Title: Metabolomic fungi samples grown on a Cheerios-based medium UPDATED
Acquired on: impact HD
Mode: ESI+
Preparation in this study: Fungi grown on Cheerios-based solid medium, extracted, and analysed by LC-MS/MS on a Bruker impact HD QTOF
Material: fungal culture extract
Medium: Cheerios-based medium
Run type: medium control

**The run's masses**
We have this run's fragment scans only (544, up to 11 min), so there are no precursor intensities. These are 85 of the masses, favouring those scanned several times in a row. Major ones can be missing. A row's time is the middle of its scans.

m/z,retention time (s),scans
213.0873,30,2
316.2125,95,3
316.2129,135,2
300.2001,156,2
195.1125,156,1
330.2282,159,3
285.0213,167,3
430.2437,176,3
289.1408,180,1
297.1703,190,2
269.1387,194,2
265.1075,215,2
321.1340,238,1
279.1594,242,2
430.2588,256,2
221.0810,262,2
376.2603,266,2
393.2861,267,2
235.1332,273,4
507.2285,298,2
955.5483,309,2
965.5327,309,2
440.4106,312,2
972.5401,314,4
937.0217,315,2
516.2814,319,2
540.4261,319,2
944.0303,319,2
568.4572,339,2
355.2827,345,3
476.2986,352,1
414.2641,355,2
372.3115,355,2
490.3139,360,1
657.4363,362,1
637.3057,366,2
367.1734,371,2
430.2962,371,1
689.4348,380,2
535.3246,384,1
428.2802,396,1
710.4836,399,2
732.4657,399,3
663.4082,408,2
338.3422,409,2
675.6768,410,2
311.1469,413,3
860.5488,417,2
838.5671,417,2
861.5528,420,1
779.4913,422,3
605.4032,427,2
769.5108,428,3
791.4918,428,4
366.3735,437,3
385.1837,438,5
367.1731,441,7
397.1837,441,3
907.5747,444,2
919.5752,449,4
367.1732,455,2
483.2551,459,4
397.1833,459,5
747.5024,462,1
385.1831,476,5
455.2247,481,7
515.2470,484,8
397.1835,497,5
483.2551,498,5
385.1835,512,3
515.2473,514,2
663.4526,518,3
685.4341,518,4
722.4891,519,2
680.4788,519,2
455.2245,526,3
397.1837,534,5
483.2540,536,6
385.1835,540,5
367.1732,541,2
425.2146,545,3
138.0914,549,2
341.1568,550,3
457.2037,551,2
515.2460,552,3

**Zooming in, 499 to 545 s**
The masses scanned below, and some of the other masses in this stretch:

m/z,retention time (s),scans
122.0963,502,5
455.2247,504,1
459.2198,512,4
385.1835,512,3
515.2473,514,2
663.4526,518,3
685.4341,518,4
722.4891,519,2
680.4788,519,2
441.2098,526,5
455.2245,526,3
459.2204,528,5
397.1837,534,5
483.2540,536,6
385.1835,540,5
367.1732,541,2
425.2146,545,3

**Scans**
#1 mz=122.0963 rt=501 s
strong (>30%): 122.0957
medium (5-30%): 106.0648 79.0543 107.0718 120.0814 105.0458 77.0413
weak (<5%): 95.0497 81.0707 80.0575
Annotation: Best ion formula, uncertain: C8H12N+. A better scan would help confirm this.

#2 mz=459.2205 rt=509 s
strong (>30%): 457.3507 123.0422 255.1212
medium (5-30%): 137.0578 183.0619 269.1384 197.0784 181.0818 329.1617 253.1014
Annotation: Probably not a sample metabolite as such: magnesium adduct ion, MgC16H38N3O8Cl+.

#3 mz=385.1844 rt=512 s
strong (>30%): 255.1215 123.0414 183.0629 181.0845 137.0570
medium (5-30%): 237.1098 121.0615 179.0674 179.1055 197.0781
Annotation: Best ion formula, uncertain: C17H30NaO8+.
Peak assignments:
  m/z 121.0615 C6H10NaO+
  m/z 179.0674 C8H12NaO3+
  m/z 179.1055 C9H16NaO2+
  m/z 181.0845 C8H14NaO3+
  m/z 183.0629 C7H12NaO4+
  m/z 197.0781 C8H14NaO4+
  m/z 237.1098 C11H18NaO4+

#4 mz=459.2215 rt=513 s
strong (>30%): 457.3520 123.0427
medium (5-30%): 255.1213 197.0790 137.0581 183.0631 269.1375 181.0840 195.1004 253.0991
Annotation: Probably not a sample metabolite as such: magnesium adduct ion, MgC16H38N3O8Cl+.

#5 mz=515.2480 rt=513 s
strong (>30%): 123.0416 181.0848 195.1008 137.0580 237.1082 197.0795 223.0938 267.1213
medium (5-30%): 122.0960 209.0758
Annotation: Best ion formula, uncertain: C23H40NaO11+. A better scan would help confirm this.
Peak assignments:
  m/z 181.0848 C8H14NaO3+
  m/z 197.0795 C8H14NaO4+
  m/z 223.0938 C10H16NaO4+

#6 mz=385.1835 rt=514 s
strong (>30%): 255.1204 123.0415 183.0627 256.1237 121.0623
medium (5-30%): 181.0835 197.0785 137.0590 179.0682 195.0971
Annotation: Best ion formula, uncertain: C17H30NaO8+.
Peak assignments:
  m/z 121.0623 C6H10NaO+
  m/z 179.0682 C8H12NaO3+
  m/z 181.0835 C8H14NaO3+
  m/z 183.0627 C7H12NaO4+
  m/z 197.0785 C8H14NaO4+
  m/z 255.1204 C11H20NaO5+

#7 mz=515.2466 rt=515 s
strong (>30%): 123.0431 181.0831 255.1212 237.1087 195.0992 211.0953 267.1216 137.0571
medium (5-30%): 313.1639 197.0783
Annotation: Best ion formula, uncertain: C23H40NaO11+. A better scan would help confirm this.
Peak assignments:
  m/z 181.0831 C8H14NaO3+
  m/z 195.0992 C9H16NaO3+
  m/z 197.0783 C8H14NaO4+
  m/z 237.1087 C11H18NaO4+
  m/z 255.1212 C11H20NaO5+

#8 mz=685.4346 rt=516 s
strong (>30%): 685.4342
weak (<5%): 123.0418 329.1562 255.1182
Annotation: Composition C42H63NaO4P+; not identified further. Another ion of the same compound would help confirm this.

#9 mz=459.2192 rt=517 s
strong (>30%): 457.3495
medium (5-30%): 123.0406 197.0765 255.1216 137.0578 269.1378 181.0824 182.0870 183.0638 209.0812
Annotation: Best ion formula, uncertain: C20H36NaO10+. Another ion of the same compound would help confirm this.

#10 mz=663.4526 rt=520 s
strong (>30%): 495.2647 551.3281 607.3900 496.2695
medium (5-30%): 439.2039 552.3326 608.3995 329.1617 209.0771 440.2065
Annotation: Likely Tris(2,4-di-tert-butylphenyl)phosphate, CC(C)(C)c1ccc(OP(=O)(Oc2ccc(C(C)(C)C)cc2C(C)(C)C)Oc2ccc(C(C)(C)C)cc2C(C)(C)C)c(C(C)(C)C)c1 (C42H63O4P, [M+H]+).
Peak assignments:
  m/z 439.2039 C26H32O4P+
  m/z 495.2647 C30H40O4P+
  m/z 551.3281 C34H48O4P+
  m/z 607.3900 C38H56O4P+ loss of C4H8
  m/z 608.3995 C38H57O4P+•
Candidates for C42H63O4P [M+H]+, with the chance of each:
  Tris(2,4-di-tert-butylphenyl)phosphate, CC(C)(C)c1ccc(OP(=O)(Oc2ccc(C(C)(C)C)cc2C(C)(C)C)Oc2ccc(C(C)(C)C)cc2C(C)(C)C)c(C(C)(C)C)c1, p=0.80
  not listed, p=0.20

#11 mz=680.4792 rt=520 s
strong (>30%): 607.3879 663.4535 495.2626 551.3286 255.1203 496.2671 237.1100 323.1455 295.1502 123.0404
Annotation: Comes out with scan 10, and together they fit one molecule, C42H63O4P, as [M+H]+ there and [M+NH4]+ here. So this ion is probably C42H67NO4P+.

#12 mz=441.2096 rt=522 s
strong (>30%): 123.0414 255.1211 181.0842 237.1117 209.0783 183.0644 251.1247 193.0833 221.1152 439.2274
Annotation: C20H34NaO9+; most likely C20H34O9 as [M+Na]+. No structure assigned. A better scan would help confirm this.
Peak assignments:
  m/z 181.0842 C8H14NaO3+
  m/z 193.0833 C9H14NaO3+
  m/z 221.1152 C11H18NaO3+
  m/z 251.1247 C12H20NaO4+
  m/z 255.1211 C11H20NaO5+

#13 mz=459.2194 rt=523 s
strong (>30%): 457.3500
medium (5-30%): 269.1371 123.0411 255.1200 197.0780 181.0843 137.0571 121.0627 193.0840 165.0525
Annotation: Probably not a sample metabolite as such: magnesium adduct ion, MgC16H38N3O8Cl+.

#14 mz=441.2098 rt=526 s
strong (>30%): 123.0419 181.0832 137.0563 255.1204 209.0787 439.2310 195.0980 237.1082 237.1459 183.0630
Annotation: C20H34NaO9+; most likely C20H34O9 as [M+Na]+. No structure assigned. A better scan would help confirm this.
Peak assignments:
  m/z 181.0832 C8H14NaO3+
  m/z 183.0630 C7H12NaO4+
  m/z 195.0980 C9H16NaO3+
  m/z 237.1459 C12H22NaO3+
  m/z 255.1204 C11H20NaO5+

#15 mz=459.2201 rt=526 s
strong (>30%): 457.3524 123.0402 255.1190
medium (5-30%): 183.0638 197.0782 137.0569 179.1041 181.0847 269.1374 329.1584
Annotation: Probably not a sample metabolite as such: magnesium adduct ion, MgC16H38N3O8Cl+.

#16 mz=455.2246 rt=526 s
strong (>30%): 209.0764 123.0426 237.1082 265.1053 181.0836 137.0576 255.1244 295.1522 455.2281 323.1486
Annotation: C21H36NaO9+; most likely C21H36O9 as [M+Na]+. No structure assigned. A better scan would help confirm this.
Peak assignments:
  m/z 181.0836 C8H14NaO3+
  m/z 255.1244 C13H19O5+
  m/z 265.1053 C12H18NaO5+
  m/z 295.1522 C14H24NaO5+
  m/z 323.1486 C15H24NaO6+
  m/z 455.2281 C21H36NaO9+ precursor

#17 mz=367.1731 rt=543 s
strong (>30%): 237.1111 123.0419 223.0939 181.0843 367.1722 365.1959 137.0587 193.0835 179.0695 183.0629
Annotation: C17H28NaO7+; most likely C17H28O7 as [M+Na]+. No structure assigned. A better scan would help confirm this.
Peak assignments:
  m/z 181.0843 C8H14NaO3+
  m/z 183.0629 C7H12NaO4+
  m/z 193.0835 C9H14NaO3+
  m/z 223.0939 C10H16NaO4+
  m/z 367.1722 C17H28NaO7+ precursor

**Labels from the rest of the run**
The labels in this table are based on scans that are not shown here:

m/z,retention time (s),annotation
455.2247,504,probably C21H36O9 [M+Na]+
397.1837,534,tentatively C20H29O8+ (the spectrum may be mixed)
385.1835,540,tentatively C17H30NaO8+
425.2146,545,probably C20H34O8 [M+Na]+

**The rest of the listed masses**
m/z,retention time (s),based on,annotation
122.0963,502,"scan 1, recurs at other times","tentatively C8H12N+ (perhaps background, or a peak's tail)"
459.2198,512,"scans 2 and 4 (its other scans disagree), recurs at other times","probably a magnesium adduct ion (perhaps background, or a peak's tail)"
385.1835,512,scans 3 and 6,tentatively C17H30NaO8+
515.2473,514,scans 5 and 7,tentatively C23H40NaO11+
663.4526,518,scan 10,"likely Tris(2,4-di-tert-butylphenyl)phosphate, C42H63O4P [M+H]+, usually a lab contaminant"
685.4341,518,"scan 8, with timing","probably [M+Na]+ of the molecule that gives 663.4526 (likely Tris(2,4-di-tert-butylphenyl)phosphate), usually a lab contaminant"
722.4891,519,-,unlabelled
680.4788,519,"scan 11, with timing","probably [M+NH4]+ of the molecule that gives 663.4526 (likely Tris(2,4-di-tert-butylphenyl)phosphate), usually a lab contaminant"
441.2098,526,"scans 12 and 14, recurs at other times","probably C20H34O9 [M+Na]+ (perhaps background, or a peak's tail)"
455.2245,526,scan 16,probably C21H36O9 [M+Na]+
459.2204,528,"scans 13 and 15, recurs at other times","probably a magnesium adduct ion (perhaps background, or a peak's tail)"
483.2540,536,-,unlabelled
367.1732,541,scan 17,probably C17H28O7 [M+Na]+

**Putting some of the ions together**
- At 518 s, 3 masses probably come from one molecule, likely Tris(2,4-di-tert-butylphenyl)phosphate (C42H63O4P), usually a lab contaminant: 663.4526 [M+H]+, 685.4341 [M+Na]+ and 680.4788 [M+NH4]+.